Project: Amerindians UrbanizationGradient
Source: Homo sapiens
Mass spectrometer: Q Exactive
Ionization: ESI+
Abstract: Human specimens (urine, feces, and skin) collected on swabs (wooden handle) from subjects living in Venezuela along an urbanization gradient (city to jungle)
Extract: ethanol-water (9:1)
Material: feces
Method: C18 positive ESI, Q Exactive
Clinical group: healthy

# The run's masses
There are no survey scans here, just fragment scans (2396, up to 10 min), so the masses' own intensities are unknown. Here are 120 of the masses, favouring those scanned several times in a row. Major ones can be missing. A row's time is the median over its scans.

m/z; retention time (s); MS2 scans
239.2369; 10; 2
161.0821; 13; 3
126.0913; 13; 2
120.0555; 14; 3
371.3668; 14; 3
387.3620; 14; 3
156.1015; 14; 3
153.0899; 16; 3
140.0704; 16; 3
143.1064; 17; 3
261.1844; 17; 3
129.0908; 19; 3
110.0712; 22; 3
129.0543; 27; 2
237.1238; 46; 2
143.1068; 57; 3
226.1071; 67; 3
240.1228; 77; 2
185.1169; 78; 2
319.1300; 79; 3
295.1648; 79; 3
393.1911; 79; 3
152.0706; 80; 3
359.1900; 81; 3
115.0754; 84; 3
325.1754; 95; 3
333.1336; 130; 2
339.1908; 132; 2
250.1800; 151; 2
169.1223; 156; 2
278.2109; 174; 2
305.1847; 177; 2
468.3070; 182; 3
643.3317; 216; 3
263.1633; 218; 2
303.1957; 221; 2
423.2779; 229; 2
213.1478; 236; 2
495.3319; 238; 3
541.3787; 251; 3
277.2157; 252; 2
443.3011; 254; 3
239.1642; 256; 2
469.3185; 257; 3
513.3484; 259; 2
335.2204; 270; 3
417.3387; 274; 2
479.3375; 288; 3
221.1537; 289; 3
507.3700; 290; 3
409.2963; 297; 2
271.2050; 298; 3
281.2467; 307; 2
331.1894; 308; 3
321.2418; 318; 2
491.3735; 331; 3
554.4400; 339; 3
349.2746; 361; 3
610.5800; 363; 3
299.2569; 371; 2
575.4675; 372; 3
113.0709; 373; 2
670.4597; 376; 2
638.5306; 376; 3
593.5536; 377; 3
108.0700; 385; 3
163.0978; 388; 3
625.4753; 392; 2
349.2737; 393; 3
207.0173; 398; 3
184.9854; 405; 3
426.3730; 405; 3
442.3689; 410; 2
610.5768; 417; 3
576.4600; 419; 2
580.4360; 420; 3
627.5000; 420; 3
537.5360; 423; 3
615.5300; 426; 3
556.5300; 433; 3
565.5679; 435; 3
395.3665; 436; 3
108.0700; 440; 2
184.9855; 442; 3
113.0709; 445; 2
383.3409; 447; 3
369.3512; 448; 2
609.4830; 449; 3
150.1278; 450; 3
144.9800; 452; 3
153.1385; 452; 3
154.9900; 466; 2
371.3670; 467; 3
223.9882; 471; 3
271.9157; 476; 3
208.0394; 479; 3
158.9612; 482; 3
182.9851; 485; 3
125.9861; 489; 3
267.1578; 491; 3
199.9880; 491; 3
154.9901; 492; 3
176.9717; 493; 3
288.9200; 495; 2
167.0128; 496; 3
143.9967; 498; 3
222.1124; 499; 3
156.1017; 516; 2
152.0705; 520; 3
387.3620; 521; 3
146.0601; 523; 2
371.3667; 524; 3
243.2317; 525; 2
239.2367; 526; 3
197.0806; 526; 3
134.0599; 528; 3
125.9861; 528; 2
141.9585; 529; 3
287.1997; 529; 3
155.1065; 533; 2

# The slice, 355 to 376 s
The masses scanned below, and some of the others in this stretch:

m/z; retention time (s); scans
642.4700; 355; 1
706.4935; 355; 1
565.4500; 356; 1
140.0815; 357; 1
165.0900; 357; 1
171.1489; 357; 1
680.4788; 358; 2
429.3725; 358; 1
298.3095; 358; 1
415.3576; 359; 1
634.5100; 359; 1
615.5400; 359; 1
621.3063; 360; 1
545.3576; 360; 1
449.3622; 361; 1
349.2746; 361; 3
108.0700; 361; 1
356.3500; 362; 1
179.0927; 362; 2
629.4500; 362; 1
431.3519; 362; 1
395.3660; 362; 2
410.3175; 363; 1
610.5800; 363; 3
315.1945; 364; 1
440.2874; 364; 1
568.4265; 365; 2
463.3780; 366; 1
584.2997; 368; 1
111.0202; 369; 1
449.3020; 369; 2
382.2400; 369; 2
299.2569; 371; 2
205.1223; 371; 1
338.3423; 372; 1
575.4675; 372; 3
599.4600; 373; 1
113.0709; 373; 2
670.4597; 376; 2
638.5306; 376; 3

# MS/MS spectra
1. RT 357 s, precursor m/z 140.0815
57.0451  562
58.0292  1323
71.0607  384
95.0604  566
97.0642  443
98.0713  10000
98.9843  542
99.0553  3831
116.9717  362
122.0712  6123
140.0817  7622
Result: Fragments: 122.0712 C6H8N3+, 99.0553 C4H7N2O+, 98.0713 C4H8N3+, 95.0604 C5H7N2+, 58.0292 C2H4NO+, 57.0451 C2H5N2+. The ion is C6H10N3O+.

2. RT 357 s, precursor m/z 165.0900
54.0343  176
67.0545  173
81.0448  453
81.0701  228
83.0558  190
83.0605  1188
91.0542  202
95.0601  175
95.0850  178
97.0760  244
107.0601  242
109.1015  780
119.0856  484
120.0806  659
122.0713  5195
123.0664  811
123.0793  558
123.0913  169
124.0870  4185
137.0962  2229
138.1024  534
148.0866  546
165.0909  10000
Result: Mass differences fit CO to 137.0962, C2H2O to 123.0793. By mass alone: 120.0806 C8H10N+, 119.0856 C9H11+, 109.1015 C8H13+.

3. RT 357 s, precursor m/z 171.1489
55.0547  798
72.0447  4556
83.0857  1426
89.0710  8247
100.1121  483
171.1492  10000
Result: Fragment formulas: 100.1121 C6H14N+, 89.0710 C3H9N2O+, 83.0857 C6H11+, 72.0447 C3H6NO+, 55.0547 C4H7+. C9H19N2O+; most likely C9H18N2O as [M+H]+. No structure assigned.
Chance of each structure for C9H18N2O [M+H]+:
  28% 3-Cyclohexyl-1,1-dimethylurea, CN(C)C(=O)NC1CCCCC1
  72% other

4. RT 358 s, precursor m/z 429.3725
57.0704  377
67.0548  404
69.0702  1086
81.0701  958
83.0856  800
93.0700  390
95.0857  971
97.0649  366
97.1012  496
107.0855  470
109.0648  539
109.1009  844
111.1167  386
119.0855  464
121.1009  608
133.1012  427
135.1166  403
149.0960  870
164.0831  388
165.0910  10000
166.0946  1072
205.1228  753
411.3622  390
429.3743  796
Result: C29H49O2+; most likely C29H48O2 as [M+H]+. No structure assigned.
Chance of each structure for C29H48O2 [M+H]+:
  29% Cc1c(C)c2c(c(C)c1O)CCC(C)(C=CCC(C)CCCC(C)CCCC(C)C)O2
  3% CCCCCCCCCCCCCC=CCC1(C)CCc2c(C)c(O)c(C)c(C)c2O1
  3% C=C(C)C(CCC(C)CCCC(C)C)CCC1(C)CCc2c(C)c(O)c(C)c(C)c2O1
  65% other

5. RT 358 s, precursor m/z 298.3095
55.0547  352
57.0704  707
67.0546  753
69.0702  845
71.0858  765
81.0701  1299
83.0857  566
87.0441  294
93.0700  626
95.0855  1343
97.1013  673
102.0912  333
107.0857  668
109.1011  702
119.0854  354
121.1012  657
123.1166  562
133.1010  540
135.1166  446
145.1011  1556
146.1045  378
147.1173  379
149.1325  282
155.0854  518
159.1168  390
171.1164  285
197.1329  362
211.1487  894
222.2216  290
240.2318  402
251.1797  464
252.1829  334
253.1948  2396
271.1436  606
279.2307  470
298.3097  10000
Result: C19H40NO+; most likely C19H39NO as [M+H]+. No structure assigned. This scan alone may not settle the call.
Chance of each structure for C19H39NO [M+H]+:
  43% nonadecanamide, CCCCCCCCCCCCCCCCCCC(N)=O
  57% other

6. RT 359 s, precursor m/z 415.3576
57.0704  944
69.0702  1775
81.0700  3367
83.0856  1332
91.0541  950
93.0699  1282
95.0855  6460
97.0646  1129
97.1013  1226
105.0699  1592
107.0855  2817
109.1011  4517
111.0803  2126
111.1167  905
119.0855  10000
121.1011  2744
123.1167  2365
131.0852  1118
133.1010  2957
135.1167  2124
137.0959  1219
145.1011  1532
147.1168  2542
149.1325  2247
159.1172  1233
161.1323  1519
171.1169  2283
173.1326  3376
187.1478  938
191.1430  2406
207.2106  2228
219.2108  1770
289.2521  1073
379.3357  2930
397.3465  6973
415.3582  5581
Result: Assigned product ions: 397.3465 C28H45O+, 119.0855 C9H11+. C28H47O2+; most likely C28H46O2 as [M+H]+. No structure assigned.

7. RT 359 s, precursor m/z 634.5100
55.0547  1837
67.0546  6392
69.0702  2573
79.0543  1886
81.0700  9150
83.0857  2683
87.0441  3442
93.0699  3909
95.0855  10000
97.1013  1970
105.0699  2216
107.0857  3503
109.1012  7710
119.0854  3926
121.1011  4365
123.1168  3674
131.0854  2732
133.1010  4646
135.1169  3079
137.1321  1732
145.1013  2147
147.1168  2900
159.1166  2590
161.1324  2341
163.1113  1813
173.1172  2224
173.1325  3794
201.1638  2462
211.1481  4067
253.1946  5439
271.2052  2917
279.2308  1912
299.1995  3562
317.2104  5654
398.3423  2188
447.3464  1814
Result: By mass alone: 133.1010 C10H13+, 109.1012 C8H13+, 95.0855 C7H11+, 81.0700 C6H9+, 67.0546 C5H7+. Tentative formulas, best first: C35H72NO6S+ 0.12.

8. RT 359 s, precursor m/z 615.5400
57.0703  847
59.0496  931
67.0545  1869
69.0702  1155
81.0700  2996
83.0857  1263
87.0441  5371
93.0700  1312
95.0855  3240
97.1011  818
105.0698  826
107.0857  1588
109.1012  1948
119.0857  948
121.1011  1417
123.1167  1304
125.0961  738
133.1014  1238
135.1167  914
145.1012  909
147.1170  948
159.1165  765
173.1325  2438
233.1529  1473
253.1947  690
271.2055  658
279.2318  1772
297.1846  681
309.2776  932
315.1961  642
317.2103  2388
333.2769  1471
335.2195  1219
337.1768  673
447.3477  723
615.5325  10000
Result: By mass alone: 173.1325 C13H17+, 109.1012 C8H13+, 95.0855 C7H11+, 87.0441 C4H7O2+, 81.0700 C6H9+.

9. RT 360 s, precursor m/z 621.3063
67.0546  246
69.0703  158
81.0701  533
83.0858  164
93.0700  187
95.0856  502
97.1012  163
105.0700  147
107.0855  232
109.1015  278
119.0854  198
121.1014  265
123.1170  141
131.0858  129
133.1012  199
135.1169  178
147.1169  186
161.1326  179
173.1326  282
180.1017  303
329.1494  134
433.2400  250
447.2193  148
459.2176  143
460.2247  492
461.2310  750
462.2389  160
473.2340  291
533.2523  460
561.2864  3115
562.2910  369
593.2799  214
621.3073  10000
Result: Mass differences fit C2H4O2 to 561.2864. Peaks explained: 561.2864 C35H37N4O3+, 95.0856 C7H11+, 81.0701 C6H9+. C37H41N4O5+; most likely C37H40N4O5 as [M+H]+. No structure assigned. Likely class: Tetrapyrroles and derivatives.
Chance of each structure for C37H40N4O5 [M+H]+:
  7% C=Cc1c(C)c2cc3nc(c4c5[nH]c(cc6nc(cc1[nH]2)C(C)=C6CC)c(C)c5C(=C)C4(O)C(=O)OC)C(CCC(=O)OCC)C3
  6% CCC1=C(C)C2=NC1=CC1=C(C)C3=C(O)CC(=C4NC(=CC5=NC(=C2)C(C=CCOC(C)=O)=C5C)C(C)C4CCC(=O)OC)C3=N1
  87% other

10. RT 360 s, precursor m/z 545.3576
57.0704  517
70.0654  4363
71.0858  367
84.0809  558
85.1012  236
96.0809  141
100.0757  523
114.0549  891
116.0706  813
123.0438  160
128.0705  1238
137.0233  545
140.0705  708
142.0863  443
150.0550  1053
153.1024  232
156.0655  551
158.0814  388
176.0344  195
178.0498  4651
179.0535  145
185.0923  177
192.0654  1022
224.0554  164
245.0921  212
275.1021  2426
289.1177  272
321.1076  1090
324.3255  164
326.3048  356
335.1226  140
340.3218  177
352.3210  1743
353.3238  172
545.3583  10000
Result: Assigned ions: 352.3210 C22H42NO2+, 275.1021 C14H15N2O4+, 178.0498 C9H8NO3+, 70.0654 C4H8N+. Best ion formula, uncertain: C31H49N2O6+.

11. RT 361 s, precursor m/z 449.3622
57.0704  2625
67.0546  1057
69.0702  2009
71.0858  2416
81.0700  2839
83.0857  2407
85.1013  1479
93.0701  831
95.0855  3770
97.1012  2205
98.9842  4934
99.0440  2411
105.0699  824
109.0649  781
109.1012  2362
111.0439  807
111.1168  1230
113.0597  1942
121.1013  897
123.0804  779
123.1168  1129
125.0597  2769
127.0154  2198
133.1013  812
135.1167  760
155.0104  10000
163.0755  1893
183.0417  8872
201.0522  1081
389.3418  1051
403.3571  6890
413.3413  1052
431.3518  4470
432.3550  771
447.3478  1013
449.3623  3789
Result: Mass differences fit H2O to 431.3518, 2 H2O to 413.3413, CH2O2 to 403.3571, C2H4O2 to 389.3418. Assigned ions: 431.3518 C28H47O3+, 403.3571 C27H47O2+, 125.0597 C7H9O2+, 95.0855 C7H11+, 81.0700 C6H9+, 57.0704 C4H9+. The ion is C28H49O4+.
Chance of each structure for C28H48O4 [M+H]+:
  19% CC(=O)C1(O)C(C)=C(C)C(=O)C12CCC(CCCC(C)CCCC(C)CCCC(C)C)O2
  81% other

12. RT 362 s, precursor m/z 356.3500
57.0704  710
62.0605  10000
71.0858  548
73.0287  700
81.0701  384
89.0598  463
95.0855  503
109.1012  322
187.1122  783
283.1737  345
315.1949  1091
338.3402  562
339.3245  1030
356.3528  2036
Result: Peaks explained: 339.3245 C22H43O2+, 62.0605 C2H8NO+, 57.0704 C4H9+. [M+H]+ of NAE 20:0, C22H45NO2 (rule-based lipid annotation).

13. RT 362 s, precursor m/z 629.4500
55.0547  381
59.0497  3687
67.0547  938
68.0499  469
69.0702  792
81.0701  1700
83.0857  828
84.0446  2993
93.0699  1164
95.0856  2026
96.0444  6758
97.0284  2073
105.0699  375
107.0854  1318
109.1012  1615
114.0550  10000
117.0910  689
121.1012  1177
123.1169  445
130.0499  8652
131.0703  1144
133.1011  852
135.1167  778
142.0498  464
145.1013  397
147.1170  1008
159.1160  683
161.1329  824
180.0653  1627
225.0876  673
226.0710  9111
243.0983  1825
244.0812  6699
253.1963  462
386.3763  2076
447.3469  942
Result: By mass alone: 130.0499 C5H8NO3+, 114.0550 C5H8NO2+, 95.0856 C7H11+, 84.0446 C4H6NO+, 59.0497 C3H7O+. Commonly read as 84.0446 (glutamate or glutamine fragment), though other structures fit.

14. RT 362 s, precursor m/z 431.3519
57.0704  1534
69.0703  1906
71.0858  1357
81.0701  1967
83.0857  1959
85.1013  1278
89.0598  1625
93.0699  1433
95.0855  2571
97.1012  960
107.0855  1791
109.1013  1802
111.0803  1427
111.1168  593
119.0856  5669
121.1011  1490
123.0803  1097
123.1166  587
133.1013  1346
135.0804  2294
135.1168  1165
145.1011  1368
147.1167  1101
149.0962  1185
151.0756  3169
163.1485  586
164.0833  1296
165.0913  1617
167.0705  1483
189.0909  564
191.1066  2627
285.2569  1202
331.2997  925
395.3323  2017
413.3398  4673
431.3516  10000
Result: Assigned ions: 413.3398 C28H45O2+, 119.0856 C9H11+. Best ion formula, uncertain: C28H47O3+.

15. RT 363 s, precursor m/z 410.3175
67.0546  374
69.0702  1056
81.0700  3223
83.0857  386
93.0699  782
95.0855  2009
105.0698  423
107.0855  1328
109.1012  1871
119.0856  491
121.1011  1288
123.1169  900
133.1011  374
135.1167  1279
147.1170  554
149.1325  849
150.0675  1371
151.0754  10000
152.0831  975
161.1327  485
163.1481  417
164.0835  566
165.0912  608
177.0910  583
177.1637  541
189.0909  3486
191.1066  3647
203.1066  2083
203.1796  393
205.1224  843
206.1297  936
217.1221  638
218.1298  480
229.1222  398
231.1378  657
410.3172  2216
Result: Fragments: 191.1066 C12H15O2+, 151.0754 C9H11O2+. Formula only (level 4): ion C28H42O2+; adduct uncertain.

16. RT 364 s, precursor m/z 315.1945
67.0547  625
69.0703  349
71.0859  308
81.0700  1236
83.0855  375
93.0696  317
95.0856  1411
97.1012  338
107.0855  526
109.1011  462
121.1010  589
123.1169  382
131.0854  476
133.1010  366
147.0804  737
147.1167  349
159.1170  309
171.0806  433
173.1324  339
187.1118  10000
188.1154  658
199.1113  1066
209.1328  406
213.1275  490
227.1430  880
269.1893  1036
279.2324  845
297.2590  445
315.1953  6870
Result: Peaks explained: 269.1893 C19H25O+, 227.1430 C16H19O+, 199.1113 C14H15O+, 187.1118 C13H15O+, 147.0804 C10H11O+, 81.0700 C6H9+. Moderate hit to 1,4a-dimethyl-9-oxo-7-propan-2-yl-3,4,10,10a-tetrahydro-2H-phenanthrene-1-carboxylic acid, CC(C)c1ccc2c(c1)C(=O)CC1C(C)(C(=O)O)CCCC21C; C20H26O3 as [M+H]+. The formula is firmer than the structure.

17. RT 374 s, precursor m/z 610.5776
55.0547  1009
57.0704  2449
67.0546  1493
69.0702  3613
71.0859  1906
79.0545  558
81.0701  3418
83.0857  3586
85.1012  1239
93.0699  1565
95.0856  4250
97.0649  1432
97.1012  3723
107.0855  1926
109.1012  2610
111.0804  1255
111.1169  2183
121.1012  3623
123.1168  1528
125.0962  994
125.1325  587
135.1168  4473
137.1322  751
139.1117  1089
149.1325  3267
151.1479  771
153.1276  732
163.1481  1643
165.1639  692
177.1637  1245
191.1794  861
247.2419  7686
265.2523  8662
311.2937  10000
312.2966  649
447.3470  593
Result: Peaks explained: 311.2937 C20H39O2+, 265.2523 C18H33O+, 247.2419 C18H31+, 135.1168 C10H15+. Tentatively 2-[(Z)-octadec-9-enoyl]oxyethyl octadecanoate, CCCCCCCCC=CCCCCCCCC(=O)OCCOC(=O)CCCCCCCCCCCCCCCCC or a related isomer (C38H72O4, [M+NH4]+). Likely class: Fatty Acyls.

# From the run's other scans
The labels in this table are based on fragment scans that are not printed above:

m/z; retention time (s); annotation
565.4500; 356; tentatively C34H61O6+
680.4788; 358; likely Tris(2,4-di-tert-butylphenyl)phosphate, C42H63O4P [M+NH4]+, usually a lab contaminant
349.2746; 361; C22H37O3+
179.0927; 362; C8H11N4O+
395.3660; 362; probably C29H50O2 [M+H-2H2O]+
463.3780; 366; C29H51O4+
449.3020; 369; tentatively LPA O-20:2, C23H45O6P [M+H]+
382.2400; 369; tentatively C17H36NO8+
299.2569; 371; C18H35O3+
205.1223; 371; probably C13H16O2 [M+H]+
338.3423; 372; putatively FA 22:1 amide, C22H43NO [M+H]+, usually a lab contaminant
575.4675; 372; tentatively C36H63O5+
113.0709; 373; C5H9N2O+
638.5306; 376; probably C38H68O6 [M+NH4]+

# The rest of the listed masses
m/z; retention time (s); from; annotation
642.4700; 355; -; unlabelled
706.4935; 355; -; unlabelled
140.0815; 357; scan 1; C6H10N3O+
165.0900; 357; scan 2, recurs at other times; unlabelled (perhaps background, or a peak's tail)
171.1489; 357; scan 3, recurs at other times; probably C9H18N2O [M+H]+ (perhaps background, or a peak's tail)
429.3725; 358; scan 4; probably C29H48O2 [M+H]+
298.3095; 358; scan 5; probably C19H39NO [M+H]+
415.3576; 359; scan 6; probably C28H46O2 [M+H]+
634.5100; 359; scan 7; unlabelled
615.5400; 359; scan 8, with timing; probably [M+Na]+ of the molecule that gives 610.5800 (C38H72O4), usually a lab contaminant
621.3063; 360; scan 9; probably C37H40N4O5 [M+H]+
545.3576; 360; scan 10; tentatively C31H49N2O6+
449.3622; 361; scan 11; C28H49O4+
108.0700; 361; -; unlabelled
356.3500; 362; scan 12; NAE 20:0, C22H45NO2 [M+H]+
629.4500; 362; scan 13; unlabelled
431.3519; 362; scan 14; tentatively C28H47O3+
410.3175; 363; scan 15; C28H42O2+
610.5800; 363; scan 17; tentatively 2-[(Z)-octadec-9-enoyl]oxyethyl octadecanoate or an isomer, C38H72O4 [M+NH4]+, usually a lab contaminant
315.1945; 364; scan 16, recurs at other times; tentatively 1,4a-dimethyl-9-oxo-7-propan-2-yl-3,4,10,10a-tetrahydro-2H-phenanthrene-1-carboxylic acid or an isomer, C20H26O3 [M+H]+ (perhaps background, or a peak's tail)
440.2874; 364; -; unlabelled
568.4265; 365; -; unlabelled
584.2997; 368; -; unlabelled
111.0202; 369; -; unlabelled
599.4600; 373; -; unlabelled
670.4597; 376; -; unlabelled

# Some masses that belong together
- At 363 s, 2 masses probably come from one molecule, tentatively 2-[(Z)-octadec-9-enoyl]oxyethyl octadecanoate or an isomer (C38H72O4), usually a lab contaminant: 610.5800 [M+NH4]+ and 615.5400 [M+Na]+.